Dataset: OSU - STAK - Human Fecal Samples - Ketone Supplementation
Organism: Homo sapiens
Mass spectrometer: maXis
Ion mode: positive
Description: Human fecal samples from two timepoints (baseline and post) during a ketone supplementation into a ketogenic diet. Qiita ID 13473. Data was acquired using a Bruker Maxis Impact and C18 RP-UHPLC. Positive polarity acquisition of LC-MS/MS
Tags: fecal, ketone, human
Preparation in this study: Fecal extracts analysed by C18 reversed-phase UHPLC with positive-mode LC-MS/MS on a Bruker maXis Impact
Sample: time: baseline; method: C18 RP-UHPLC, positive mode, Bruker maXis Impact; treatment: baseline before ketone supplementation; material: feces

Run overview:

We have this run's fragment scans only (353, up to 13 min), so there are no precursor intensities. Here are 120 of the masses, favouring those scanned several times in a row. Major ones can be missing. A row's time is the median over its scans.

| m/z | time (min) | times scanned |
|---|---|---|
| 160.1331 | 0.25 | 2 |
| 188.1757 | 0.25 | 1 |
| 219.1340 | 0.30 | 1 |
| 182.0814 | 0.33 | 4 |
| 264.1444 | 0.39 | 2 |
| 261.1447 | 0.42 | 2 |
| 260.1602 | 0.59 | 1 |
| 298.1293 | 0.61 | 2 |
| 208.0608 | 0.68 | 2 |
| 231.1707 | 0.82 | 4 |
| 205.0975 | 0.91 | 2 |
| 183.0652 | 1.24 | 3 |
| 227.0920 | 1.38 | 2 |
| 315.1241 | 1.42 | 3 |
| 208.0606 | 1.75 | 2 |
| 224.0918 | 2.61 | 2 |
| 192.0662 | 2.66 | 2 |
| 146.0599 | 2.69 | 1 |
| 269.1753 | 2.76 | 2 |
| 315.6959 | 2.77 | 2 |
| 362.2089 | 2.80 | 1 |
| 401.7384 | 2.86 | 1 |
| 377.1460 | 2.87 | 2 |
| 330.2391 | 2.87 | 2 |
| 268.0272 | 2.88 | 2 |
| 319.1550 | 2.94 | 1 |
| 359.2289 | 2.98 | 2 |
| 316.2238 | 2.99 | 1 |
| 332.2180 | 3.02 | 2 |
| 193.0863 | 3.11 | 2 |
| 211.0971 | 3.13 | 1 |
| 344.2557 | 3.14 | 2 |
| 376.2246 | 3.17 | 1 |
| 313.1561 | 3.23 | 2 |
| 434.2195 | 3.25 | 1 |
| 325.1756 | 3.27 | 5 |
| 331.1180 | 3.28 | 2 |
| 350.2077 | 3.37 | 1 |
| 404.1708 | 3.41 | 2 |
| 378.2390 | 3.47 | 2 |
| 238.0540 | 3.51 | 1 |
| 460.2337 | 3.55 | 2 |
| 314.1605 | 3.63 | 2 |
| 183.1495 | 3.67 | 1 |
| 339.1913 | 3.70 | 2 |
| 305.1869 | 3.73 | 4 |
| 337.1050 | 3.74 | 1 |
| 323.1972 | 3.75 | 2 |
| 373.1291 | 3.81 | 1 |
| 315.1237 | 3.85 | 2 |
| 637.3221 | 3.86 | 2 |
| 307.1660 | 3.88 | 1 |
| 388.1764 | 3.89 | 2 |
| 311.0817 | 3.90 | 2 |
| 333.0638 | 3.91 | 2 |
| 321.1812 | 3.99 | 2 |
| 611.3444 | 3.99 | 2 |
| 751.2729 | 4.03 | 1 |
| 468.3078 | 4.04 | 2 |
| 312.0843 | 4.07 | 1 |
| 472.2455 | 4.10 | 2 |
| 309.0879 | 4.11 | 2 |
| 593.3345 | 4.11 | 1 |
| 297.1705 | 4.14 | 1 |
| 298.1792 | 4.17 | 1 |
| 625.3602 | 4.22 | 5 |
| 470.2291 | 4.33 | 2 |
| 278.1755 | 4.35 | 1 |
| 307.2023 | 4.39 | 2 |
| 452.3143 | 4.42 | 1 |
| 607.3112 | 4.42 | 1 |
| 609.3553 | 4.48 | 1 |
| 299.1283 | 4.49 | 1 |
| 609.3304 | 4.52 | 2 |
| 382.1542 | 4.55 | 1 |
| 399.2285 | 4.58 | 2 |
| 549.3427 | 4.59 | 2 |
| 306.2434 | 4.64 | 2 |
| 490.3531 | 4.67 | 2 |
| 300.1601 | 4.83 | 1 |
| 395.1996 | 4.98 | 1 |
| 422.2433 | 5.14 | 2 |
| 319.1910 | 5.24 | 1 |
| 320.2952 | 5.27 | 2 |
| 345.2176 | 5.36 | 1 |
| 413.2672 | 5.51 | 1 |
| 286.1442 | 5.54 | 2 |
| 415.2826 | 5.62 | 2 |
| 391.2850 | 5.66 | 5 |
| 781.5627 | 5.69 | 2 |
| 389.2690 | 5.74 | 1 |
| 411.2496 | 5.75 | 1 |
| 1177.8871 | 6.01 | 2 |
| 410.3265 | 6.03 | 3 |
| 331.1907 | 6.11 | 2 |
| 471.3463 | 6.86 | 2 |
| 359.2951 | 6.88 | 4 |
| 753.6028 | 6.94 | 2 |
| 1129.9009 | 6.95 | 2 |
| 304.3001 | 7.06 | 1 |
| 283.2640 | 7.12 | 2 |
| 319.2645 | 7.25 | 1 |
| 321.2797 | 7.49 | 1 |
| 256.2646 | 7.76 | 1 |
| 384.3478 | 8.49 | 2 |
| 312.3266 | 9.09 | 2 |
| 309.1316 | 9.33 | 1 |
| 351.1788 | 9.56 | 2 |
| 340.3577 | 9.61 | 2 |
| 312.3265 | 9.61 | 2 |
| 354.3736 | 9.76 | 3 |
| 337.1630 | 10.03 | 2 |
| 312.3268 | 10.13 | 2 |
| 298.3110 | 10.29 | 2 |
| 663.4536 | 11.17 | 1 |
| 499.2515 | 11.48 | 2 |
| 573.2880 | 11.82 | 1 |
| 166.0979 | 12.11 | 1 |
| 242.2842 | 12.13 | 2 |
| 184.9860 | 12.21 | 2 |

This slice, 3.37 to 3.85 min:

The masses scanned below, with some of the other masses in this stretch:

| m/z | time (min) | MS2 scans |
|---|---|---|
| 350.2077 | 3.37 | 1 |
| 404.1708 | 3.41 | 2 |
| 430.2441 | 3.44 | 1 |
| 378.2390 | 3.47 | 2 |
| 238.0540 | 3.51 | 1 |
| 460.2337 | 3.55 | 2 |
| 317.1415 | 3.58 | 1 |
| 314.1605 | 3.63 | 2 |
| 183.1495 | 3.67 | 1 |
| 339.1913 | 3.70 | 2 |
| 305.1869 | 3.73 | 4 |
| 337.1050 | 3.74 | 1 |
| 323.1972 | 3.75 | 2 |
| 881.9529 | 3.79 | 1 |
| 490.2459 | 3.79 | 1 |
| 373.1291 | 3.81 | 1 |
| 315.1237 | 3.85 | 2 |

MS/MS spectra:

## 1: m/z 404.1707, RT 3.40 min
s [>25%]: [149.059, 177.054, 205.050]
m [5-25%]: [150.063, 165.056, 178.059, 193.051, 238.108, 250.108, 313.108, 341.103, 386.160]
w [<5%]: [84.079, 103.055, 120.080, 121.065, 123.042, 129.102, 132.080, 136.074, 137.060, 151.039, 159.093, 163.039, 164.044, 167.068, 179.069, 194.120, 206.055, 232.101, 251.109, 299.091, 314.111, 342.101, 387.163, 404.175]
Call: Ion formula C21H26NO7+; adduct and structure open.
Annotated peaks: 120.080 C8H10N+; 121.065 C8H9O+; 149.059 C9H9O2+; 151.039 C8H7O3+; 177.054 C10H9O3+; 205.050 C11H9O4+ (loss of C10H17NO3); 313.108 C21H15NO2+•; 386.160 C21H24NO6+ (loss of H2O)

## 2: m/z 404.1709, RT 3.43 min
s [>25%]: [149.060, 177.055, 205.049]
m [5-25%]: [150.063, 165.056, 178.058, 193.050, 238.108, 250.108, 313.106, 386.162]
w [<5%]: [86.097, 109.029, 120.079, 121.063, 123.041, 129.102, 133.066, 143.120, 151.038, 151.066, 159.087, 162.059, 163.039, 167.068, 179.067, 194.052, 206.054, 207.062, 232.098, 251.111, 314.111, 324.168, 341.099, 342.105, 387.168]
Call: Ion formula C21H26NO7+; adduct and structure open.
Annotated peaks: 149.060 C9H9O2+; 177.055 C10H9O3+; 193.050 C10H9O4+; 205.049 C11H9O4+ (loss of C10H17NO3); 250.108 C13H16NO4+ (loss of C8H10O3); 313.106 C18H17O5+ (loss of C3H9NO2)

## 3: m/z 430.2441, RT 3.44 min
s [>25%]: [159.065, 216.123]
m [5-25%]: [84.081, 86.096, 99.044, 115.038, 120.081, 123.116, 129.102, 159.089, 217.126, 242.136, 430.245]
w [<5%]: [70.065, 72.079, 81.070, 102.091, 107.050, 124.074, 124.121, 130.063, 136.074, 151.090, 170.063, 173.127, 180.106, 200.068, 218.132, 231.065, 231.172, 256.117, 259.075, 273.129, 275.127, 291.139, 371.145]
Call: Likely COC(=O)CCC(=O)OCCN1C(C)(C)CC(OC(=O)CCC(=O)OC)CC1(C)C (C21H35NO8, [M+H]+).
Chance of each structure for C21H35NO8 [M+H]+: COC(=O)CCC(=O)OCCN1C(C)(C)CC(OC(=O)CCC(=O)OC)CC1(C)C: 0.75; not listed: 0.25
Annotated peaks: 70.065 C4H8N+; 81.070 C6H9+; 84.081 C5H10N+ tetrahydropyridinium (piperidine type); 86.096 C5H12N+; 99.044 C5H7O2+; 102.091 C5H12NO+; 115.038 C5H7O3+ (*C(=O)CCC(=O)OC); 120.081 C8H10N+; 123.116 C9H15+; 159.065 C7H11O4+ (*CCOC(=O)CCC(=O)OC); 216.123 C10H18NO4+; 430.245 precursor

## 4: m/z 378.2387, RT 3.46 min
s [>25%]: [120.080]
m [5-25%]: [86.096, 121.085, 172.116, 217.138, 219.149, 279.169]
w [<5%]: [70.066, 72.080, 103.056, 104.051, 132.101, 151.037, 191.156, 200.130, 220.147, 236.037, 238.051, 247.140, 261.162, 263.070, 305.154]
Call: C20H32N3O4+; most likely C20H31N3O4 as [M+H]+. No structure assigned.
Chance of each structure for C20H31N3O4 [M+H]+: Phe-Val-Ile, CCC(C)C(NC(=O)C(NC(=O)C(N)Cc1ccccc1)C(C)C)C(=O)O: 0.05; Phe-Leu-Val, CC(C)CC(NC(=O)C(N)Cc1ccccc1)C(=O)NC(C(=O)O)C(C)C: 0.05; Phe-Ile-Val, CCC(C)C(NC(=O)C(N)Cc1ccccc1)C(=O)NC(C(=O)O)C(C)C: 0.04; not listed: 0.86
Annotated peaks: 72.080 C4H10N+; 86.096 C5H12N+; 120.080 C8H10N+; 219.149 C13H19N2O+ (loss of C7H13NO3); 279.169 C15H23N2O3+ (loss of C5H9NO)

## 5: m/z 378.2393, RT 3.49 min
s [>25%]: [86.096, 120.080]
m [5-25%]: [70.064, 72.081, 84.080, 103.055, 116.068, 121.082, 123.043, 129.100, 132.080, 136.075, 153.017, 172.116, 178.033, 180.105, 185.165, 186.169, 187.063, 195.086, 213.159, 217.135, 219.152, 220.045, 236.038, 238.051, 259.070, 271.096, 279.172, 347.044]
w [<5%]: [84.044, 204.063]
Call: C20H32N3O4+; most likely C20H31N3O4 as [M+H]+. No structure assigned.
Chance of each structure for C20H31N3O4 [M+H]+: Val-Leu-Phe, CC(C)CC(NC(=O)C(N)C(C)C)C(=O)NC(Cc1ccccc1)C(=O)O: 0.10; Leu-Val-Phe, CC(C)CC(N)C(=O)NC(C(=O)NC(Cc1ccccc1)C(=O)O)C(C)C: 0.06; Val-Phe-Leu, CC(C)CC(NC(=O)C(Cc1ccccc1)NC(=O)C(N)C(C)C)C(=O)O: 0.05; Val-Phe-Ile, CCC(C)C(NC(=O)C(Cc1ccccc1)NC(=O)C(N)C(C)C)C(=O)O: 0.05; Phe-Val-Ile, CCC(C)C(NC(=O)C(NC(=O)C(N)Cc1ccccc1)C(C)C)C(=O)O: 0.04; not listed: 0.70
Annotated peaks: 70.064 C4H8N+; 72.081 C4H10N+; 84.044 C4H6NO+; 84.080 C5H10N+; 86.096 C5H12N+; 120.080 C8H10N+; 123.043 C7H7O2+; 132.080 C9H10N+; 136.075 C8H10NO+; 185.165 C10H21N2O+ (loss of C10H11NO3); 213.159 C11H21N2O2+ (loss of C9H11NO2); 279.172 C18H21N3+•

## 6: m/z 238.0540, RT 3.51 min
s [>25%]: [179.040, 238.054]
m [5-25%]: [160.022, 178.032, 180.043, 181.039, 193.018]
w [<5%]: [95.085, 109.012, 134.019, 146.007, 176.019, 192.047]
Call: Precursor loses C2H4O2 to 178.032. Formula candidates: C11H12NO3S+ 0.86. The first would be C11H11NO3S as [M+H]+. If C11H12NO3S+: fragment formulas: 178.032 C9H8NOS+, 160.022 C9H6NS+. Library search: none.

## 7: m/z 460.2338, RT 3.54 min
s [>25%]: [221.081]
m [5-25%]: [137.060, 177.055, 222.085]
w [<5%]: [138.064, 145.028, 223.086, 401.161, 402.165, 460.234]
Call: Best ion formula, uncertain: C25H34NO7+.
Chance of each structure for C25H34NO7 [M]+: COc1cc(CC(CO)Oc2ccc(C=CC(=O)OCC[N+](C)(C)C)cc2OC)ccc1O (in silico): 0.11; not listed: 0.89
Annotated peaks: 137.060 C8H9O2+; 177.055 C10H9O3+; 221.081 C12H13O4+; 460.234 precursor

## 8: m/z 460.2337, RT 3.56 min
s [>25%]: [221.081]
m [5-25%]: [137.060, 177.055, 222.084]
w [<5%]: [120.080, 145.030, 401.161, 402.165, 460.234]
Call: Best ion formula, uncertain: C25H34NO7+.
Chance of each structure for C25H34NO7 [M]+: COc1cc(CC(CO)Oc2ccc(C=CC(=O)OCC[N+](C)(C)C)cc2OC)ccc1O (in silico): 0.11; not listed: 0.89
Annotated peaks: 137.060 C8H9O2+; 177.055 C10H9O3+; 221.081 C12H13O4+; 401.161 C22H25O7+ (loss of C3H9N); 460.234 precursor

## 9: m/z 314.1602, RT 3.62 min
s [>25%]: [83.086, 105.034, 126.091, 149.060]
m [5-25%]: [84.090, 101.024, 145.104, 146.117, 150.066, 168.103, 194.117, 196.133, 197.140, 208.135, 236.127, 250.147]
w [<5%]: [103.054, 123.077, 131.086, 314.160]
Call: Best ion formula, uncertain: C15H24NO6+.
Annotated peaks: 83.086 C6H11+; 101.024 C4H5O3+; 103.054 C8H7+; 105.034 C7H5O+; 126.091 C7H12NO+ (loss of C8H12O5); 131.086 C10H11+ (loss of C5H13NO6); 146.117 C7H16NO2+ (loss of C8H8O4); 149.060 C9H9O2+ (loss of C6H15NO4); 194.117 C11H16NO2+ (loss of C4H8O4); 196.133 C11H18NO2+ (loss of C4H6O4); 236.127 C13H18NO3+ (loss of C2H6O3); 314.160 precursor

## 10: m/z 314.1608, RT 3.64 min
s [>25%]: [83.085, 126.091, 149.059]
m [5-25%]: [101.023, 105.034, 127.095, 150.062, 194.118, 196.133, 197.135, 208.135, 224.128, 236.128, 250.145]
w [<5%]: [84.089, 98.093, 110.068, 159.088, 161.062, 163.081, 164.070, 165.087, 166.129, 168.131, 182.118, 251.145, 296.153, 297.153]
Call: Best ion formula, uncertain: C15H24NO6+.
Annotated peaks: 83.085 C6H11+; 101.023 C4H5O3+; 105.034 C7H5O+; 126.091 C7H12NO+ (loss of C8H12O5); 149.059 C9H9O2+ (loss of C6H15NO4); 164.070 C9H10NO2+ (loss of C6H14O4); 194.118 C11H16NO2+ (loss of C4H8O4); 196.133 C11H18NO2+ (loss of C4H6O4); 224.128 C12H18NO3+ (loss of C3H6O3); 236.128 C13H18NO3+ (loss of C2H6O3)

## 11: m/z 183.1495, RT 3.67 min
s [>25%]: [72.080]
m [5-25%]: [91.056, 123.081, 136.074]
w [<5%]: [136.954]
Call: C10H19N2O+; most likely C10H18N2O as [M+H]+. No structure assigned.
Annotated peaks: 72.080 C4H10N+ (loss of C6H9NO); 123.081 C8H11O+ (loss of C2H8N2)

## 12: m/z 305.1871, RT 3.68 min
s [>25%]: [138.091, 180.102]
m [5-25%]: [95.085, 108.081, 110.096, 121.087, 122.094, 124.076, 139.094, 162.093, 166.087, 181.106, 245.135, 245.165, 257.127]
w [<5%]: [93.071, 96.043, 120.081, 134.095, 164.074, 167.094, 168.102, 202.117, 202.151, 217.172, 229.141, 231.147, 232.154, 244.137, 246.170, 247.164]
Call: Ion formula C17H25N2O3+; adduct and structure open.
Annotated peaks: 95.085 C7H11+; 108.081 C7H10N+ (loss of C10H15NO3); 110.096 C7H12N+ (loss of C10H13NO3); 120.081 C8H10N+ (loss of C9H15NO3); 124.076 C7H10NO+ (loss of C10H15NO2); 138.091 C8H12NO+ (loss of C9H13NO2); 166.087 C9H12NO2+ (loss of C8H13NO); 168.102 C9H14NO2+ (loss of C8H11NO); 180.102 C10H14NO2+ (loss of C7H11NO); 245.165 C15H21N2O+ (loss of C2H4O2); 257.127 C15H17N2O2+

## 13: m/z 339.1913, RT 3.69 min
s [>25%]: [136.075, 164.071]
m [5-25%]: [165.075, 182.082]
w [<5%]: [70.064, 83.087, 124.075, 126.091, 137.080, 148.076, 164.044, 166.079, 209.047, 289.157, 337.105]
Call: By mass alone: 136.075 C8H10NO+. Possible markers: 136.075 (tyrosine immonium). Formula candidates: C17H27N2O5+ 0.40. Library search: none.

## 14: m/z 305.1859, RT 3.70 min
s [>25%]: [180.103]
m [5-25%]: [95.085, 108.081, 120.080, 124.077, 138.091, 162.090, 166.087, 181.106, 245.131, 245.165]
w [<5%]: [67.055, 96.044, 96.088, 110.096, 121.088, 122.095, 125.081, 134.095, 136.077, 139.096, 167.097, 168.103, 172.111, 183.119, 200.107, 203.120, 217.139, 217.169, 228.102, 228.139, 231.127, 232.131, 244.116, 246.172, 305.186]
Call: Ion formula C17H25N2O3+; adduct and structure open.
Annotated peaks: 95.085 C7H11+; 108.081 C7H10N+ (loss of C10H15NO3); 120.080 C8H10N+ (loss of C9H15NO3); 138.091 C8H12NO+ (loss of C9H13NO2); 162.090 C10H12NO+ (loss of C7H13NO2); 166.087 C9H12NO2+ (loss of C8H13NO); 180.103 C10H14NO2+ (loss of C7H11NO); 245.165 C15H21N2O+ (loss of C2H4O2); 305.186 precursor

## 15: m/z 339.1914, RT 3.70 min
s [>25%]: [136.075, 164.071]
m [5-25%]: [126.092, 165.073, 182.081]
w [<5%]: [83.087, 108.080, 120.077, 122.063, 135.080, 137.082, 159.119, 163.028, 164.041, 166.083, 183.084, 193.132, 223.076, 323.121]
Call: By mass alone: 136.075 C8H10NO+, 126.092 C7H12NO+. Possible markers: 136.075 (tyrosine immonium). Formula candidates: C17H27N2O5+ 0.31. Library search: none.

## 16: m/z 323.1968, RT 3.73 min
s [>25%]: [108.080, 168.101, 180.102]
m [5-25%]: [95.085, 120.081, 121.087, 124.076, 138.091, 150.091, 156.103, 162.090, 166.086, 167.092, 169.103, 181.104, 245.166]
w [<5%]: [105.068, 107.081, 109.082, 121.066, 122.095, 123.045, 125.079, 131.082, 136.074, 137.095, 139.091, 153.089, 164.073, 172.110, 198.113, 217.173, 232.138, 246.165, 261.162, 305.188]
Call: Best ion formula, uncertain: C17H27N2O4+.
Annotated peaks: 95.085 C7H11+; 108.080 C7H10N+; 120.081 C8H10N+; 123.045 C7H7O2+; 124.076 C7H10NO+ (loss of C10H17NO3); 138.091 C8H12NO+ (loss of C9H15NO3); 150.091 C9H12NO+ (loss of C8H15NO3); 166.086 C9H12NO2+ (loss of C8H15NO2); 168.101 C9H14NO2+ (loss of C8H13NO2); 180.102 C10H14NO2+ (loss of C7H13NO2)

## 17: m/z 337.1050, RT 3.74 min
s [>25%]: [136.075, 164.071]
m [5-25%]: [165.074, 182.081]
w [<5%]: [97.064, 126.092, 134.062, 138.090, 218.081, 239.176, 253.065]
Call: Ion formula C18H18NaO5+; adduct and structure open. This ion alone may not settle the call. Much of the strong signal is not assigned to this ion.

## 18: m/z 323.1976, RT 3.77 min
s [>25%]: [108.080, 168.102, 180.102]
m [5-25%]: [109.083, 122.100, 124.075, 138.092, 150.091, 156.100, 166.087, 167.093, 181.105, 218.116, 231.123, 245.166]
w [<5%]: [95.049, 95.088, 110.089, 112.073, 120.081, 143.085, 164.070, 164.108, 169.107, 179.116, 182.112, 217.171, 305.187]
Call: Best ion formula, uncertain: C17H27N2O4+.
Annotated peaks: 108.080 C7H10N+; 120.081 C8H10N+; 124.075 C7H10NO+ (loss of C10H17NO3); 138.092 C8H12NO+ (loss of C9H15NO3); 150.091 C9H12NO+ (loss of C8H15NO3); 168.102 C9H14NO2+ (loss of C8H13NO2); 180.102 C10H14NO2+ (loss of C7H13NO2)

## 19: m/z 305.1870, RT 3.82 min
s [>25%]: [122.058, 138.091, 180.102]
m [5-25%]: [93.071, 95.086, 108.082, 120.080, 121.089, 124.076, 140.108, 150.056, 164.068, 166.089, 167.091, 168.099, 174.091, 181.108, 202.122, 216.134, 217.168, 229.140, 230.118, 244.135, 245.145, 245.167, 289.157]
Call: Best ion formula, uncertain: C17H25N2O3+. A better scan would help confirm this.
Annotated peaks: 95.086 C7H11+; 108.082 C7H10N+ (loss of C10H15NO3); 120.080 C8H10N+ (loss of C9H15NO3); 124.076 C7H10NO+ (loss of C10H15NO2); 138.091 C8H12NO+ (loss of C9H13NO2); 150.056 C8H8NO2+ (loss of C9H17NO); 174.091 C11H12NO+ (loss of C6H13NO2); 180.102 C10H14NO2+ (loss of C7H11NO); 202.122 C13H16NO+ (loss of C4H9NO2); 230.118 C14H16NO2+ (loss of C3H9NO)

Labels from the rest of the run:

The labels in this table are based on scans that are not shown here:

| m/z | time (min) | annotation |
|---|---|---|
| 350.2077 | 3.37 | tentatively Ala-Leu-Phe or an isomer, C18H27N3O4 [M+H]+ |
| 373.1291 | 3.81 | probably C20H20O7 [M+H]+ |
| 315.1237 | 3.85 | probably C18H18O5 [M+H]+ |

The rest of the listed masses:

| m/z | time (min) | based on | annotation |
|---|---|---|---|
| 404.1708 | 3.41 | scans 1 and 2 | C21H26NO7+ |
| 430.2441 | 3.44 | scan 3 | likely COC(=O)CCC(=O)OCCN1C(C)(C)CC(OC(=O)CCC(=O)OC)CC1(C)C, C21H35NO8 [M+H]+, usually a lab contaminant |
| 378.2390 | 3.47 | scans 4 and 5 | probably C20H31N3O4 [M+H]+ |
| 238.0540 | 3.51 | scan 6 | unassigned |
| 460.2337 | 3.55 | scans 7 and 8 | tentatively C25H34NO7+ |
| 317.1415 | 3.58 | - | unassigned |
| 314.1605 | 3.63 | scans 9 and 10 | tentatively C15H24NO6+ |
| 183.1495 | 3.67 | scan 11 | probably C10H18N2O [M+H]+ |
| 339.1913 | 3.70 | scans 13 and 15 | unassigned |
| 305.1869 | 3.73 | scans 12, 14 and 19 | C17H25N2O3+ |
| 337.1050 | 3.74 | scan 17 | probably C18H18NaO5+ (the spectrum may be mixed) |
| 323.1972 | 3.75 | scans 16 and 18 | tentatively C17H27N2O4+ |
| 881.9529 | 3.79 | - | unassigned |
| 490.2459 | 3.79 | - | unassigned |